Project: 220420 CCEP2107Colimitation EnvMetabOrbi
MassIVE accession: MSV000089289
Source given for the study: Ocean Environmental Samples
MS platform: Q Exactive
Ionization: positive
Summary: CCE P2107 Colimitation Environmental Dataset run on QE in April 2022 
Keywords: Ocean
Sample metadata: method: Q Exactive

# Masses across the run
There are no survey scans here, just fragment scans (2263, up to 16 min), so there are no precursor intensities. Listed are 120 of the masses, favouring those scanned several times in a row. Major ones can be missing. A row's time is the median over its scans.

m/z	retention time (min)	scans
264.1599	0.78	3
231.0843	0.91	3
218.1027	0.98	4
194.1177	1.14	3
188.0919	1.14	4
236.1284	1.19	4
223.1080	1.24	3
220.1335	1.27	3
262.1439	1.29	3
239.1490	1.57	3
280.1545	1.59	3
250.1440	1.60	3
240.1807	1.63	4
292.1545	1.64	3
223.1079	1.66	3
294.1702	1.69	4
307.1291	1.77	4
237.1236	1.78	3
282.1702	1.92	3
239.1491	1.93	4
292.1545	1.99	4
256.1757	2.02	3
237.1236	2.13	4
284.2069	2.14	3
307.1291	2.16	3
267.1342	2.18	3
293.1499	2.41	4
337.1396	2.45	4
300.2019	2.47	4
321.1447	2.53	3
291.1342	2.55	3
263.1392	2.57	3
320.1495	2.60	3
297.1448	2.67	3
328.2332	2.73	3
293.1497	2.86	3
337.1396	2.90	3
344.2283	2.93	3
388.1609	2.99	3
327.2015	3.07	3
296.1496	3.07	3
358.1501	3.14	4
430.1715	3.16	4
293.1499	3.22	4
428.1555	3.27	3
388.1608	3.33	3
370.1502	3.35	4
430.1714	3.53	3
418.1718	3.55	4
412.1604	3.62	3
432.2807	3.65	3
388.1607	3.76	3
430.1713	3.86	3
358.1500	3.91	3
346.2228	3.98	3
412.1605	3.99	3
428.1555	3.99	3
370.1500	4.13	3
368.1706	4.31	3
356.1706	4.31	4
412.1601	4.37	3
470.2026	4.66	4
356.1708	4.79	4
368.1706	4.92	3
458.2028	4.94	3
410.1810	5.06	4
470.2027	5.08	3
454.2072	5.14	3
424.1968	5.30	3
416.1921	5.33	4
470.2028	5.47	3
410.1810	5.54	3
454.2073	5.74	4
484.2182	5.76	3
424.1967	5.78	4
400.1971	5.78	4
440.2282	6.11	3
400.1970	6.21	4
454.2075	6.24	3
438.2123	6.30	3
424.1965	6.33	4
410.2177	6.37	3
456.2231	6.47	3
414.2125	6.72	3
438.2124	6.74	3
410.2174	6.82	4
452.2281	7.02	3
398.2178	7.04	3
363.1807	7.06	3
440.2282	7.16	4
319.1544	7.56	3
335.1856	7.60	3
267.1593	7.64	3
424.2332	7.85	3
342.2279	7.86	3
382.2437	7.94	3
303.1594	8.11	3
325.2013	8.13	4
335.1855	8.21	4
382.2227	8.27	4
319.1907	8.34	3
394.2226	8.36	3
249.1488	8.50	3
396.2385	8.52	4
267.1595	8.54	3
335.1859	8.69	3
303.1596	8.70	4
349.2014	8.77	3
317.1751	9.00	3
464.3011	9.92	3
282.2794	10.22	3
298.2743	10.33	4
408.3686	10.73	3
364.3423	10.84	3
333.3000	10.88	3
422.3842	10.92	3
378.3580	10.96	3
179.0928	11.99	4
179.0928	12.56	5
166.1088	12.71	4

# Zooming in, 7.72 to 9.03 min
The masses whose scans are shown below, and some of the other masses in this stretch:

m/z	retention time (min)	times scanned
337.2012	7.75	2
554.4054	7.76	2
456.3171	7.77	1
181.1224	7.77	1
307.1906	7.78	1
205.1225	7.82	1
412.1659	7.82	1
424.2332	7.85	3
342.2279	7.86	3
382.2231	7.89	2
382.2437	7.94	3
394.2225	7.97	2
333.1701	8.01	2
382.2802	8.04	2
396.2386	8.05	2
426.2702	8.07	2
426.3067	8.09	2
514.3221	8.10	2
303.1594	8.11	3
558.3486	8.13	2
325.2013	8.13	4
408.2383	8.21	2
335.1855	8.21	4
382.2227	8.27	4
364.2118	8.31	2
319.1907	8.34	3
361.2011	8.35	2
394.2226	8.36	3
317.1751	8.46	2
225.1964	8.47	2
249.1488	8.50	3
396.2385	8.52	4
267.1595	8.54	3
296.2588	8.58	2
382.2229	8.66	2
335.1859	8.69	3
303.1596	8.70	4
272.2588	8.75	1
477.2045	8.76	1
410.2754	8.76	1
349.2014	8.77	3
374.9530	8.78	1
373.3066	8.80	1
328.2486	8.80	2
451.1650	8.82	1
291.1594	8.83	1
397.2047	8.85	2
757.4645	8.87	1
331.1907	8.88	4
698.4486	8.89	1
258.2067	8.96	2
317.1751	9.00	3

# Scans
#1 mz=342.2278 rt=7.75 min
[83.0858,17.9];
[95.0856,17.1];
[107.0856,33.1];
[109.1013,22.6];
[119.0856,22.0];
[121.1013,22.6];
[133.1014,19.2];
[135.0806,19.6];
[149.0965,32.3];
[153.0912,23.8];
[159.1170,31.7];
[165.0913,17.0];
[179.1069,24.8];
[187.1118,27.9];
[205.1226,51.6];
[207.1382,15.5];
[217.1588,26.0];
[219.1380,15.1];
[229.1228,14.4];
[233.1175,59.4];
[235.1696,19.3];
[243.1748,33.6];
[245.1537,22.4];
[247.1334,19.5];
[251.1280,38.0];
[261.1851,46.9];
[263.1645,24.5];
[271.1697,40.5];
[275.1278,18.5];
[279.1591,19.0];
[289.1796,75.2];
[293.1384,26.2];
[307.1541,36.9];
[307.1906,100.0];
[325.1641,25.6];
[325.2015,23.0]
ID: C18H32NO5+; most likely C18H28O5 as [M+NH4]+. No structure assigned.
Peak formulas, by exact mass: 83.0858 C6H11+ | 95.0856 C7H11+ | 107.0856 C8H11+ | 109.1013 C8H13+ | 119.0856 C9H11+ | 121.1013 C9H13+ | 133.1014 C10H13+ | 135.0806 C9H11O+ | 149.0965 C10H13O+ | 153.0912 C9H13O2+ | 159.1170 C12H15+ | 165.0913 C10H13O2+ | 179.1069 C11H15O2+ | 187.1118 C13H15O+ | 207.1382 C13H19O2+ | 217.1588 C15H21O+ | 229.1228 C15H17O2+ | 235.1696 C15H23O2+ | 243.1748 C17H23O+ | 245.1537 C16H21O2+ | 247.1334 C15H19O3+ | 261.1851 C17H25O2+ | 263.1645 C16H23O3+ | 271.1697 C18H23O2+ | 279.1591 C16H23O4+ | 289.1796 C18H25O3+ loss of 2 H2O + NH3 | 307.1906 C18H27O4+ loss of H2O + NH3 | 325.2015 C18H29O5+ loss of NH3

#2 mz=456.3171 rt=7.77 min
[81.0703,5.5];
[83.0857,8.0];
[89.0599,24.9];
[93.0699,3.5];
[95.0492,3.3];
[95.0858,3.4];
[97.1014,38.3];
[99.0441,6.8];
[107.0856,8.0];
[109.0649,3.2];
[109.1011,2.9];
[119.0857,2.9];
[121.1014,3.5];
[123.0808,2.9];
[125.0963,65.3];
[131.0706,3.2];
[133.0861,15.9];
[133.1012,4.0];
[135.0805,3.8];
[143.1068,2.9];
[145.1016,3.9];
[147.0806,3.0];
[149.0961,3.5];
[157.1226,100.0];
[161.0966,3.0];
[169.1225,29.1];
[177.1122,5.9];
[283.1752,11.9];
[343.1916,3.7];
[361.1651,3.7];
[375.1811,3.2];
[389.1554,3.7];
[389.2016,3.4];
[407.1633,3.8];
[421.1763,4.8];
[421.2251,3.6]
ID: C21H46NO9+; most likely C21H42O9 as [M+NH4]+. No structure assigned. Class: Fatty Acyls.
Peak formulas, by exact mass: 81.0703 C6H9+ | 83.0857 C6H11+ | 89.0599 C4H9O2+ | 97.1014 C7H13+ | 99.0441 C5H7O2+ | 107.0856 C8H11+ | 125.0963 C8H13O+ | 133.0861 C6H13O3+ | 133.1012 C10H13+ | 157.1226 C9H17O2+ | 169.1225 C10H17O2+ | 177.1122 C8H17O4+ | 283.1752 C12H27O7+

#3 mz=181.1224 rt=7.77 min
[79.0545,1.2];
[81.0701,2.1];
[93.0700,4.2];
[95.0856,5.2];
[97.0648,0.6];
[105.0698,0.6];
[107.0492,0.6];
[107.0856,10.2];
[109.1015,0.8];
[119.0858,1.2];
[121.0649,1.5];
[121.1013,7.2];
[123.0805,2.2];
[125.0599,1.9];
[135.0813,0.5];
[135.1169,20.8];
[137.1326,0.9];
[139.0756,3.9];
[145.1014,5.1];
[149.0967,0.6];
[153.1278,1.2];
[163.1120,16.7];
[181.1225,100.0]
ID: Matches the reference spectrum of Dihydroactinidiolide. Formula C11H16O2, ion [M+H]+, structure CC12CCCC(C)(C)C1=CC(=O)O2. Compound class: Organoheterocyclic compounds > Benzofurans.
Peak formulas, by exact mass: 79.0545 C6H7+ | 81.0701 C6H9+ | 93.0700 C7H9+ loss of C4H8O2 | 95.0856 C7H11+ loss of C4H6O2 | 97.0648 C6H9O+ loss of C5H8O | 105.0698 C8H9+ loss of C3H8O2 | 107.0492 C7H7O+ loss of C4H10O | 107.0856 C8H11+ loss of C3H6O2 | 109.1015 C8H13+ loss of C3H4O2 | 119.0858 C9H11+ loss of C2H6O2 | 121.0649 C8H9O+ loss of C3H8O | 121.1013 C9H13+ loss of C2H4O2 | 123.0805 C8H11O+ loss of C3H6O | 125.0599 C7H9O2+ loss of C4H8 | 135.1169 C10H15+ loss of CH2O2 | 137.1326 C10H17+ loss of CO2 | 139.0756 C8H11O2+ loss of C3H6 | 145.1014 C11H13+ loss of 2 H2O | 153.1278 C10H17O+ loss of CO | 163.1120 C11H15O+ loss of H2O | 181.1225 precursor

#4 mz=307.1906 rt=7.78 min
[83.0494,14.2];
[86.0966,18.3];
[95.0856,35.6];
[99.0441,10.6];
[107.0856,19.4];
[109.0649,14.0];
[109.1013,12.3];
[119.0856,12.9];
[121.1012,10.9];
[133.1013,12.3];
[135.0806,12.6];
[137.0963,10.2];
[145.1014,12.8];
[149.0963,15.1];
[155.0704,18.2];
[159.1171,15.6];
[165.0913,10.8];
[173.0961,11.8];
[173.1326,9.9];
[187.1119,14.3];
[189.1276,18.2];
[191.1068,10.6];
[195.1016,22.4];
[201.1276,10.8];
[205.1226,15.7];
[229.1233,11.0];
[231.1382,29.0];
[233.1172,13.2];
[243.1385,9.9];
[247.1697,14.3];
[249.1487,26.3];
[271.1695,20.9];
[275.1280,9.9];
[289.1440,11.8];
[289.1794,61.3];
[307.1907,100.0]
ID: The ion is best explained as C18H27O4+.
Peak formulas, by exact mass: 83.0494 C5H7O+ | 95.0856 C7H11+ | 99.0441 C5H7O2+ | 107.0856 C8H11+ | 109.0649 C7H9O+ | 109.1013 C8H13+ | 119.0856 C9H11+ | 121.1012 C9H13+ | 133.1013 C10H13+ | 135.0806 C9H11O+ | 137.0963 C9H13O+ | 145.1014 C11H13+ | 149.0963 C10H13O+ | 155.0704 C8H11O3+ | 159.1171 C12H15+ | 165.0913 C10H13O2+ | 173.0961 C12H13O+ | 173.1326 C13H17+ | 187.1119 C13H15O+ | 189.1276 C13H17O+ | 191.1068 C12H15O2+ | 195.1016 C11H15O3+ | 201.1276 C14H17O+ | 205.1226 C13H17O2+ | 229.1233 C15H17O2+ | 231.1382 C15H19O2+ loss of C3H8O2 | 233.1172 C14H17O3+ loss of C4H10O | 243.1385 C16H19O2+ | 247.1697 C16H23O2+ loss of C2H4O2 | 249.1487 C15H21O3+ loss of C3H6O | 271.1695 C18H23O2+ loss of 2 H2O | 289.1794 C18H25O3+ loss of H2O | 307.1907 precursor

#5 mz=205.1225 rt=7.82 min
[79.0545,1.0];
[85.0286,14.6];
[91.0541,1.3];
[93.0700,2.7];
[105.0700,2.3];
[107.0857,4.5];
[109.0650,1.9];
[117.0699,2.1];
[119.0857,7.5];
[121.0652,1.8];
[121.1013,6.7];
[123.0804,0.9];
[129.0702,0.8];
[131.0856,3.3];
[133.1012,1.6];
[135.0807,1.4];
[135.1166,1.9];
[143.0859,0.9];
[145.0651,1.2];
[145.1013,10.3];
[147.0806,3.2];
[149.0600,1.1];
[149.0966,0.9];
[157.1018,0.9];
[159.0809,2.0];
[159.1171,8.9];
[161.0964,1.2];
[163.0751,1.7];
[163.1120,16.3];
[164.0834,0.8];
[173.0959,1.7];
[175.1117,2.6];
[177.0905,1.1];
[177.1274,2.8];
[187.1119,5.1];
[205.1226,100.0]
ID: Composition C13H17O2+; not identified further.
Peak formulas, by exact mass: 79.0545 C6H7+ | 85.0286 C4H5O2+ | 91.0541 C7H7+ | 93.0700 C7H9+ | 105.0700 C8H9+ | 107.0857 C8H11+ loss of C5H6O2 | 109.0650 C7H9O+ loss of C6H8O | 117.0699 C9H9+ loss of C4H8O2 | 119.0857 C9H11+ loss of C4H6O2 | 121.0652 C8H9O+ loss of C5H8O | 121.1013 C9H13+ loss of C4H4O2 | 123.0804 C8H11O+ loss of C5H6O | 129.0702 C10H9+ loss of C3H8O2 | 131.0856 C10H11+ loss of C3H6O2 | 133.1012 C10H13+ loss of C3H4O2 | 135.0807 C9H11O+ loss of C4H6O | 135.1166 C10H15+ loss of C3H2O2 | 143.0859 C11H11+ loss of C2H6O2 | 145.0651 C10H9O+ loss of C3H8O | 145.1013 C11H13+ loss of C2H4O2 | 147.0806 C10H11O+ loss of C3H6O | 149.0600 C9H9O2+ loss of C4H8 | 149.0966 C10H13O+ loss of C3H4O | 157.1018 C12H13+ loss of CH4O2 | 159.0809 C11H11O+ loss of C2H6O | 159.1171 C12H15+ loss of CH2O2 | 161.0964 C11H13O+ loss of C2H4O | 163.0751 C10H11O2+ loss of C3H6 | 163.1120 C11H15O+ loss of C2H2O | 173.0959 C12H13O+ loss of CH4O | 175.1117 C12H15O+ loss of CH2O | 177.0905 C11H13O2+ loss of C2H4 | 177.1274 C12H17O+ loss of CO | 187.1119 C13H15O+ loss of H2O | 205.1226 precursor

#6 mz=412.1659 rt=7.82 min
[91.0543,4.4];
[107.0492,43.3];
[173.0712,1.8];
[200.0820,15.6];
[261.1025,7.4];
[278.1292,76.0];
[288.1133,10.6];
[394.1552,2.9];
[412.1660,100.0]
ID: Neutral formula C25H21N3O3 ([M+H]+); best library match Coelenteramide, SMILES O=C(Cc1ccc(O)cc1)Nc1ncc(-c2ccc(O)cc2)nc1Cc1ccccc1. Compound class: Benzenoids / Benzene and substituted derivatives.
Peak formulas, by exact mass: 91.0543 C7H7+ benzyl/tropylium | 107.0492 C7H7O+ hydroxybenzyl | 200.0820 C11H10N3O+ | 261.1025 C17H13N2O+ from *c1ncc(-c2ccc(O)cc2)nc1Cc1ccccc1 | 278.1292 C17H16N3O+ from *Nc1ncc(-c2ccc(O)cc2)nc1Cc1ccccc1 | 288.1133 C18H14N3O+ | 394.1552 C25H20N3O2+ loss of H2O | 412.1660 precursor

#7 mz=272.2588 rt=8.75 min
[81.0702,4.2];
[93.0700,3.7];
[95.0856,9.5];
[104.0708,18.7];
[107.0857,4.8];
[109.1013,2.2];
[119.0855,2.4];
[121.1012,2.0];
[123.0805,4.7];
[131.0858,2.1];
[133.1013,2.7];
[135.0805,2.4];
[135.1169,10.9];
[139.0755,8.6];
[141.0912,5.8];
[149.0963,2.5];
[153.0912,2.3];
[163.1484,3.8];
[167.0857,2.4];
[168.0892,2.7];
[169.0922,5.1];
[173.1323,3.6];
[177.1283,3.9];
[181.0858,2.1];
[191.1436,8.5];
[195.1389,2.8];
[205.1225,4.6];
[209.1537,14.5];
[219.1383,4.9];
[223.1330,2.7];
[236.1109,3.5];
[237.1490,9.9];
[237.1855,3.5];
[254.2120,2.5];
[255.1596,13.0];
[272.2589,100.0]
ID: Best ion formula, uncertain: C16H34NO2+.

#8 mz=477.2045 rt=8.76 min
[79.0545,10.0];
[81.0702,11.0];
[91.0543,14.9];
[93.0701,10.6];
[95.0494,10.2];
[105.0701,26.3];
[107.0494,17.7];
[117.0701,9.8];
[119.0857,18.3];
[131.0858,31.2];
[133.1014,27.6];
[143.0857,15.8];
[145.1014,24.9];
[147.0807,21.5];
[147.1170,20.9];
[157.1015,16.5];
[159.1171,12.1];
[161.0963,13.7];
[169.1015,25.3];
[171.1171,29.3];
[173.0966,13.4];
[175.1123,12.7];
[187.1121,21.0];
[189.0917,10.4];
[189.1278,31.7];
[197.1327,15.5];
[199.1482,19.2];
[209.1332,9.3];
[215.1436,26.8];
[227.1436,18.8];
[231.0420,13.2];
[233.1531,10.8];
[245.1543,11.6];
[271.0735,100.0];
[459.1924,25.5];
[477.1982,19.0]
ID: Tentative formulas, best first: C25H34O7P+, score 0.84. The first would be C25H33O7P as [M+H]+. Under C25H34O7P+: assigned product ions: 459.1924 C25H32O6P+, 271.0735 C12H16O5P+, 245.1543 C16H21O2+, 233.1531 C15H21O2+, 231.0420 C9H12O5P+, 227.1436 C16H19O+, 215.1436 C15H19O+, 209.1332 C16H17+, 199.1482 C15H19+, 197.1327 C15H17+, 189.1278 C13H17O+, 189.0917 C12H13O2+, 187.1121 C13H15O+, 175.1123 C12H15O+, 173.0966 C12H13O+, 171.1171 C13H15+, 169.1015 C13H13+, 161.0963 C11H13O+, 159.1171 C12H15+, 157.1015 C12H13+, 147.1170 C11H15+, 147.0807 C10H11O+, 145.1014 C11H13+, 143.0857 C11H11+, 133.1014 C10H13+, 131.0858 C10H11+, 119.0857 C9H11+, 117.0701 C9H9+, 107.0494 C7H7O+, 105.0701 C8H9+, 95.0494 C6H7O+, 93.0701 C7H9+, 91.0543 C7H7+, 81.0702 C6H9+, 79.0545 C6H7+.

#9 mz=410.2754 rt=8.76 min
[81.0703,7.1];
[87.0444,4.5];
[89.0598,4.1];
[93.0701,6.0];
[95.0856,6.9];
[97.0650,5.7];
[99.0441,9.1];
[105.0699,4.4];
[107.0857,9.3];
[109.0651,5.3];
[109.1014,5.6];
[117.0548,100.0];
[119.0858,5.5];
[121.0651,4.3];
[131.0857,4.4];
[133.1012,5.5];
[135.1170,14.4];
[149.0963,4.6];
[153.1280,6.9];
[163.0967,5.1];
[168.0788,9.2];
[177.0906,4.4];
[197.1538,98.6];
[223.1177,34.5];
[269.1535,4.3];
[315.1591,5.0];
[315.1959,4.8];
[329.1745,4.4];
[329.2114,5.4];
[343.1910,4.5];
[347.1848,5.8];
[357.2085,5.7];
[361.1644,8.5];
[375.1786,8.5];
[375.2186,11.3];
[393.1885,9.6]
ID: Best ion formula, uncertain: C19H40NO8+.
Peak formulas, by exact mass: 81.0703 C6H9+ | 87.0444 C4H7O2+ | 89.0598 C4H9O2+ | 93.0701 C7H9+ | 95.0856 C7H11+ | 97.0650 C6H9O+ | 99.0441 C5H7O2+ | 105.0699 C8H9+ | 107.0857 C8H11+ | 109.0651 C7H9O+ | 109.1014 C8H13+ | 117.0548 C5H9O3+ | 119.0858 C9H11+ | 121.0651 C8H9O+ | 131.0857 C10H11+ | 133.1012 C10H13+ | 135.1170 C10H15+ | 149.0963 C10H13O+ | 153.1280 C10H17O+ | 163.0967 C7H15O4+ | 177.0906 C11H13O2+ | 197.1538 C12H21O2+ | 223.1177 C9H19O6+

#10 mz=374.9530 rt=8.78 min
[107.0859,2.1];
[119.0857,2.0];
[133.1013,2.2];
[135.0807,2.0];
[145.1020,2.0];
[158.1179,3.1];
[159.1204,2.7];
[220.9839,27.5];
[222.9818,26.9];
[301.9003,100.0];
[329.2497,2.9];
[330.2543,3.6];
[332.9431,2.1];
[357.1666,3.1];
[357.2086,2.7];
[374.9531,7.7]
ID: Tentative formulas, best first: C16H9BrClN2O2+, score 0.71. The first would be C16H8BrClN2O2 as [M+H]+.

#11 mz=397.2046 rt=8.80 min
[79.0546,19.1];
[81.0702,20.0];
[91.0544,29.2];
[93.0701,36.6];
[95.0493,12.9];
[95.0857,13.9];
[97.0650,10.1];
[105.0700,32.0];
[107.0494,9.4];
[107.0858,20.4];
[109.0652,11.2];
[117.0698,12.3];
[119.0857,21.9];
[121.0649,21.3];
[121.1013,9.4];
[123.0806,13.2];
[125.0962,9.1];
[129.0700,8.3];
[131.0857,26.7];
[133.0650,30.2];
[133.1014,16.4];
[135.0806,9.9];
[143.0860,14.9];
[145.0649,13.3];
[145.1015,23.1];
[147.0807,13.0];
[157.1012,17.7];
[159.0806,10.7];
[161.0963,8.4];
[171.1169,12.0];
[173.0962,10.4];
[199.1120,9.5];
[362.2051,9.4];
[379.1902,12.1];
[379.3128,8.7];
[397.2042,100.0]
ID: Tentative formulas, best first: C21H33O5S+, score 0.72; C24H30ClN2O+, score 0.18. The first would be C21H32O5S as [M+H]+. Under C21H33O5S+: fragment formulas: 199.1120 C14H15O+, 173.0962 C12H13O+, 171.1169 C13H15+, 161.0963 C11H13O+, 159.0806 C11H11O+, 157.1012 C12H13+, 147.0807 C10H11O+, 145.1015 C11H13+, 145.0649 C10H9O+, 143.0860 C11H11+, 135.0806 C9H11O+, 133.1014 C10H13+, 133.0650 C9H9O+, 131.0857 C10H11+, 129.0700 C10H9+, 125.0962 C8H13O+, 123.0806 C8H11O+, 121.1013 C9H13+, 121.0649 C8H9O+, 119.0857 C9H11+, 117.0698 C9H9+, 109.0652 C7H9O+, 107.0858 C8H11+, 107.0494 C7H7O+, 105.0700 C8H9+, 97.0650 C6H9O+, 95.0857 C7H11+, 95.0493 C6H7O+, 93.0701 C7H9+, 91.0544 C7H7+, 81.0702 C6H9+, 79.0546 C6H7+.

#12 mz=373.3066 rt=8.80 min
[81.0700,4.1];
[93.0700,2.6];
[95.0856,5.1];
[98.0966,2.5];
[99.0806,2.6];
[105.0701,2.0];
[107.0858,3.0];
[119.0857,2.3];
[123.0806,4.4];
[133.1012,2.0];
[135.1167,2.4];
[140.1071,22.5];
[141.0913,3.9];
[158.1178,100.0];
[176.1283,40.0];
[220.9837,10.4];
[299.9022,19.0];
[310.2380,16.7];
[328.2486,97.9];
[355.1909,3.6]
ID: Best ion formula, uncertain: C20H41N2O4+.
Peak formulas, by exact mass: 81.0700 C6H9+ | 95.0856 C7H11+ | 123.0806 C8H11O+ | 140.1071 C8H14NO+ | 158.1178 C8H16NO2+ | 176.1283 C8H18NO3+ | 310.2380 C18H32NO3+ | 328.2486 C18H34NO4+ loss of C2H7N

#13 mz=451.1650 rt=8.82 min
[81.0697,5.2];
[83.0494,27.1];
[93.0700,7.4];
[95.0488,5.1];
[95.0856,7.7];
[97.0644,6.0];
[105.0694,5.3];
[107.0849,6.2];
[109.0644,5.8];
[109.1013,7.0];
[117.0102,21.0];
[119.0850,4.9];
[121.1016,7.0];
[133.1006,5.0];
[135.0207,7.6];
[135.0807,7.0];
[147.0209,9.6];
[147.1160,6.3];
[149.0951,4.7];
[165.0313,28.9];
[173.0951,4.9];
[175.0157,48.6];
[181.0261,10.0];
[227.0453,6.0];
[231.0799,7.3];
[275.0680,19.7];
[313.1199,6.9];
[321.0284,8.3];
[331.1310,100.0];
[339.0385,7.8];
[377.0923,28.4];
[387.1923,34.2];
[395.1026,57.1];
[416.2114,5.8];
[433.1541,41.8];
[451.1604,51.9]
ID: Tentative formulas, best first: C19H33O8P2+, score 0.68. The first would be C19H32O8P2 as [M+H]+. Under C19H33O8P2+: assigned product ions: 433.1541 C19H31O7P2+, 395.1026 C15H25O8P2+, 377.0923 C15H23O7P2+, 339.0385 C11H17O8P2+, 321.0284 C11H15O7P2+, 313.1199 C15H22O5P+, 231.0799 C17H11O+, 181.0261 C5H10O5P+, 175.0157 C6H8O4P+, 165.0313 C5H10O4P+, 147.1160 C11H15+, 147.0209 C5H8O3P+, 135.0807 C9H11O+, 135.0207 C4H8O3P+, 133.1006 C10H13+, 121.1016 C9H13+, 119.0850 C9H11+, 109.1013 C8H13+, 109.0644 C7H9O+, 107.0849 C8H11+, 105.0694 C8H9+, 97.0644 C6H9O+, 95.0856 C7H11+, 95.0488 C6H7O+, 93.0700 C7H9+, 83.0494 C5H7O+, 81.0697 C6H9+. Losses from the precursor: H2O to 433.1541, C4H8 to 395.1026.

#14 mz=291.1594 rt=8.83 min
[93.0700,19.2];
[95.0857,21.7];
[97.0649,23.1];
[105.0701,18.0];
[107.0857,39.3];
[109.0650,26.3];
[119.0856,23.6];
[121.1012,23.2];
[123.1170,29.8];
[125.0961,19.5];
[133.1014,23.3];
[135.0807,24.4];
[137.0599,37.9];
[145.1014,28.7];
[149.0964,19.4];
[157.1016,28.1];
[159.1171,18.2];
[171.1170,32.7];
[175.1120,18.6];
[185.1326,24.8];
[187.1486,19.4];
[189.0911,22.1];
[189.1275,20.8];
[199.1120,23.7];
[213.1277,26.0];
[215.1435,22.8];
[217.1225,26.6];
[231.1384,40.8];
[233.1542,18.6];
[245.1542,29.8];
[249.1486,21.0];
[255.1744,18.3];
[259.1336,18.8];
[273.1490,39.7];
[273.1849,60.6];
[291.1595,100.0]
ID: Composition C17H23O4+; not identified further.
Peak formulas, by exact mass: 93.0700 C7H9+ | 95.0857 C7H11+ | 97.0649 C6H9O+ | 105.0701 C8H9+ | 107.0857 C8H11+ | 109.0650 C7H9O+ | 119.0856 C9H11+ | 121.1012 C9H13+ | 123.1170 C9H15+ | 125.0961 C8H13O+ | 133.1014 C10H13+ | 135.0807 C9H11O+ | 137.0599 C8H9O2+ | 145.1014 C11H13+ | 149.0964 C10H13O+ | 157.1016 C12H13+ | 159.1171 C12H15+ | 171.1170 C13H15+ | 175.1120 C12H15O+ | 185.1326 C14H17+ | 187.1486 C14H19+ | 189.0911 C12H13O2+ | 189.1275 C13H17O+ | 199.1120 C14H15O+ loss of C3H8O3 | 213.1277 C15H17O+ loss of C2H6O3 | 215.1435 C15H19O+ loss of C2H4O3 | 217.1225 C14H17O2+ loss of C3H6O2 | 231.1384 C15H19O2+ loss of C2H4O2 | 233.1542 C15H21O2+ loss of C2H2O2 | 245.1542 C16H21O2+ loss of CH2O2 | 249.1486 C15H21O3+ loss of C2H2O | 259.1336 C16H19O3+ loss of CH4O | 273.1490 C17H21O3+ loss of H2O | 291.1595 precursor

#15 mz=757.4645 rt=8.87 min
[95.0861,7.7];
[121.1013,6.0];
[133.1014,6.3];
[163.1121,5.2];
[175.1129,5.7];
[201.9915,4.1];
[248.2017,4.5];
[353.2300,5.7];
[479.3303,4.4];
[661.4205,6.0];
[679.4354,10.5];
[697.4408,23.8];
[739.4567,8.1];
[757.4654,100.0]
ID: C42H65N2O10+; most likely C42H64N2O10 as [M+H]+. No structure assigned. This scan alone may not settle the call.
Peak formulas, by exact mass: 95.0861 C7H11+ | 121.1013 C9H13+ | 133.1014 C10H13+ | 163.1121 C11H15O+ | 175.1129 C12H15O+ | 248.2017 C16H26NO+ | 353.2300 C15H33N2O7+ | 661.4205 C40H57N2O6+ | 697.4408 C40H61N2O8+ loss of C2H4O2 | 757.4654 precursor

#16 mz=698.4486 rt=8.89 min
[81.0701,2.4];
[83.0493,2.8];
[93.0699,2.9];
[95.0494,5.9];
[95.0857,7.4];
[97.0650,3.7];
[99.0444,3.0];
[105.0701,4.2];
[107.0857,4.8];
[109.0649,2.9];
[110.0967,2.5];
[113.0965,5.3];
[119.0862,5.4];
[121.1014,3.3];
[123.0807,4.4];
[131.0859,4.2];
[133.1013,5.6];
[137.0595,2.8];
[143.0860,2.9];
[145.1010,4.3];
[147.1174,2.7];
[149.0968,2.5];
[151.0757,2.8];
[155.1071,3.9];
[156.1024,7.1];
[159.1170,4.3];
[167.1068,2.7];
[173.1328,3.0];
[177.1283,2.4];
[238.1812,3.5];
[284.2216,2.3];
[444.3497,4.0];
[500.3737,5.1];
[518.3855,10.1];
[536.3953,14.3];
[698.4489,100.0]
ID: Best ion formula, uncertain: C37H64NO11+. This scan alone may not settle the call.
Peak formulas, by exact mass: 81.0701 C6H9+ | 83.0493 C5H7O+ | 93.0699 C7H9+ | 95.0494 C6H7O+ | 95.0857 C7H11+ | 97.0650 C6H9O+ | 99.0444 C5H7O2+ | 105.0701 C8H9+ | 107.0857 C8H11+ | 109.0649 C7H9O+ | 110.0967 C7H12N+ | 113.0965 C7H13O+ | 119.0862 C9H11+ | 121.1014 C9H13+ | 123.0807 C8H11O+ | 131.0859 C10H11+ | 133.1013 C10H13+ | 137.0595 C8H9O2+ | 143.0860 C11H11+ | 145.1010 C11H13+ | 147.1174 C11H15+ | 149.0968 C10H13O+ | 151.0757 C9H11O2+ | 155.1071 C9H15O2+ | 156.1024 C8H14NO2+ | 159.1170 C12H15+ | 167.1068 C10H15O2+ | 173.1328 C13H17+ | 177.1283 C12H17O+ | 238.1812 C14H24NO2+ | 284.2216 C16H30NO3+ | 500.3737 C31H50NO4+ | 518.3855 C31H52NO5+ | 536.3953 C31H54NO6+ | 698.4489 precursor

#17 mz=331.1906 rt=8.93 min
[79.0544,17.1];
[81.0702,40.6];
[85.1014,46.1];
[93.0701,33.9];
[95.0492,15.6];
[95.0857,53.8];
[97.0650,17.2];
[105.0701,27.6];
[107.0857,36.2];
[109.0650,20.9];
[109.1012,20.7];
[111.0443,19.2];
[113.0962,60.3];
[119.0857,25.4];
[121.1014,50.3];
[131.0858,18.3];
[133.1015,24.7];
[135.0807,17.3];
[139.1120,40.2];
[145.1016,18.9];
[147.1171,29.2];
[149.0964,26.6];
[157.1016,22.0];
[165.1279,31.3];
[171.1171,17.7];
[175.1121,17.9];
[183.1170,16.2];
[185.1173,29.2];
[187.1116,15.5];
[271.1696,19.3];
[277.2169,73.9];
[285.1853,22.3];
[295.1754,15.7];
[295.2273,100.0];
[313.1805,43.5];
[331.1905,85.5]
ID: Composition C20H27O4+; not identified further.
Peak formulas, by exact mass: 79.0544 C6H7+ | 81.0702 C6H9+ | 85.1014 C6H13+ | 93.0701 C7H9+ | 95.0492 C6H7O+ | 95.0857 C7H11+ | 97.0650 C6H9O+ | 105.0701 C8H9+ | 107.0857 C8H11+ | 109.0650 C7H9O+ | 109.1012 C8H13+ | 111.0443 C6H7O2+ | 113.0962 C7H13O+ | 119.0857 C9H11+ | 121.1014 C9H13+ | 131.0858 C10H11+ | 133.1015 C10H13+ | 135.0807 C9H11O+ | 139.1120 C9H15O+ | 145.1016 C11H13+ | 147.1171 C11H15+ | 149.0964 C10H13O+ | 157.1016 C12H13+ | 165.1279 C11H17O+ | 171.1171 C13H15+ | 175.1121 C12H15O+ | 183.1170 C14H15+ | 185.1173 C10H17O3+ | 187.1116 C13H15O+ | 271.1696 C18H23O2+ loss of C2H4O2 | 285.1853 C19H25O2+ loss of CH2O2 | 313.1805 C20H25O3+ loss of H2O | 331.1905 precursor

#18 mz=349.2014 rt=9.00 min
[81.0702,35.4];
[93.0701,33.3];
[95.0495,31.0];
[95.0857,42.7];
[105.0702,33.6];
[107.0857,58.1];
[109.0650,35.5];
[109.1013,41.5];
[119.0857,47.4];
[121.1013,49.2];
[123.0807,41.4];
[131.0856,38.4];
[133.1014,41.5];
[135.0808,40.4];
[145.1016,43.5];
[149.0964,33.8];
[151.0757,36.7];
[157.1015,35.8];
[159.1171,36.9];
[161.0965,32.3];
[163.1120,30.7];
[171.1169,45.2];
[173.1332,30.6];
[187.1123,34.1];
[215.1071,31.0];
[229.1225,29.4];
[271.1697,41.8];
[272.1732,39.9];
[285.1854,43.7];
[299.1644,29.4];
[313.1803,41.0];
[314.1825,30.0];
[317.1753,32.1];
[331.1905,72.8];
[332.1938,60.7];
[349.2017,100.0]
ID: C20H29O5+; most likely C20H28O5 as [M+H]+. No structure assigned.
Peak formulas, by exact mass: 81.0702 C6H9+ | 93.0701 C7H9+ | 95.0495 C6H7O+ | 95.0857 C7H11+ | 105.0702 C8H9+ | 107.0857 C8H11+ | 109.0650 C7H9O+ | 109.1013 C8H13+ | 119.0857 C9H11+ | 121.1013 C9H13+ | 123.0807 C8H11O+ | 131.0856 C10H11+ | 133.1014 C10H13+ | 135.0808 C9H11O+ | 145.1016 C11H13+ | 149.0964 C10H13O+ | 151.0757 C9H11O2+ | 157.1015 C12H13+ | 159.1171 C12H15+ | 161.0965 C11H13O+ | 163.1120 C11H15O+ | 171.1169 C13H15+ | 173.1332 C13H17+ | 187.1123 C13H15O+ | 215.1071 C14H15O2+ | 229.1225 C15H17O2+ | 271.1697 C18H23O2+ loss of C2H6O3 | 285.1854 C19H25O2+ loss of CH2O2 + H2O | 299.1644 C19H23O3+ | 313.1803 C20H25O3+ loss of 2 H2O | 317.1753 C19H25O4+ loss of CH4O | 331.1905 C20H27O4+ loss of H2O | 349.2017 precursor
Possible structures for C20H28O5 [M+H]+ (probability): CC1=CC2OC(=O)C(C)=C2CCC2(C)OC2CCC(C)(OO)C=CC1, p=0.06 | CC1=CC(OO)CC(C)=CC2OC(=O)C(C)=C2CCC2(C)OC2CC1, p=0.06 | CC1=CCCC2(C)OC2CCC(C)=CC2(OO)OC(=O)C(C)=C2CC1, p=0.03 | none of these, p=0.85

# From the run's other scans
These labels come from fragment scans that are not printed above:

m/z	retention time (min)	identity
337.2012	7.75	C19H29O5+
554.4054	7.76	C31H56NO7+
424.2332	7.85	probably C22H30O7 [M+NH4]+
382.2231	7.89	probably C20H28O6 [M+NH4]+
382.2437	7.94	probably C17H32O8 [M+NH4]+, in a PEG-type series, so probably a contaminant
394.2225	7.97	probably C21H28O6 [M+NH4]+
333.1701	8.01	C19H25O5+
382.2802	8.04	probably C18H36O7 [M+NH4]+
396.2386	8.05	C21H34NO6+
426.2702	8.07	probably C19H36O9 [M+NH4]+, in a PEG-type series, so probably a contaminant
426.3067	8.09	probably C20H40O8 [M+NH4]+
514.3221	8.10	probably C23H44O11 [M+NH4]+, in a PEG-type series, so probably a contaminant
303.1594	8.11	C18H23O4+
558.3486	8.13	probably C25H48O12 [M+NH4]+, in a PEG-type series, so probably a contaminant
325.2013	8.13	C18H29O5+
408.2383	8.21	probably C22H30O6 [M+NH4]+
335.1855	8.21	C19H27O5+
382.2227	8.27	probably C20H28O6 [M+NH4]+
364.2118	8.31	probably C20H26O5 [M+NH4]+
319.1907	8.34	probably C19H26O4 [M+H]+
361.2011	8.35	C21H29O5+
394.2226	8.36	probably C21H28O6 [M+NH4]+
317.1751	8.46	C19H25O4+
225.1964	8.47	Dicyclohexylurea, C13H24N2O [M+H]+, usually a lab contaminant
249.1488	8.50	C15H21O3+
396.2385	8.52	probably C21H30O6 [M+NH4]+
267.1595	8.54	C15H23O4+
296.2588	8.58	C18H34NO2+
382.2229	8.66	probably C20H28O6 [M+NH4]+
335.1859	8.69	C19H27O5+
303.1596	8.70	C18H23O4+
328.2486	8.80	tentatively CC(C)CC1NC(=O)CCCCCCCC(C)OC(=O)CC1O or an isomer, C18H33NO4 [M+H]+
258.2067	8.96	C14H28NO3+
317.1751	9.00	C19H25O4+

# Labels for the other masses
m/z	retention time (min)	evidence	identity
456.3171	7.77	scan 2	probably C21H42O9 [M+NH4]+
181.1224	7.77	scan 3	putatively Dihydroactinidiolide, C11H16O2 [M+H]+
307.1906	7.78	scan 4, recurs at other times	C18H27O4+ (perhaps background, or a peak's tail)
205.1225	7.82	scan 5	C13H17O2+
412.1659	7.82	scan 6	putatively Coelenteramide, C25H21N3O3 [M+H]+
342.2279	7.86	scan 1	probably C18H28O5 [M+NH4]+
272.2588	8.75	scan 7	tentatively C16H34NO2+
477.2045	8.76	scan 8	unknown
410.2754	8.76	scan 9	tentatively C19H40NO8+
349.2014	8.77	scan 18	probably C20H28O5 [M+H]+
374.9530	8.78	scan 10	unknown
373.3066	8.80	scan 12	tentatively C20H41N2O4+
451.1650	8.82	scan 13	unknown
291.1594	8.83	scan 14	C17H23O4+
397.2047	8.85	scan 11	unknown
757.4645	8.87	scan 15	probably C42H64N2O10 [M+H]+
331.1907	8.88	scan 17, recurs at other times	C20H27O4+ (perhaps background, or a peak's tail)
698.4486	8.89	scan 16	tentatively C37H64NO11+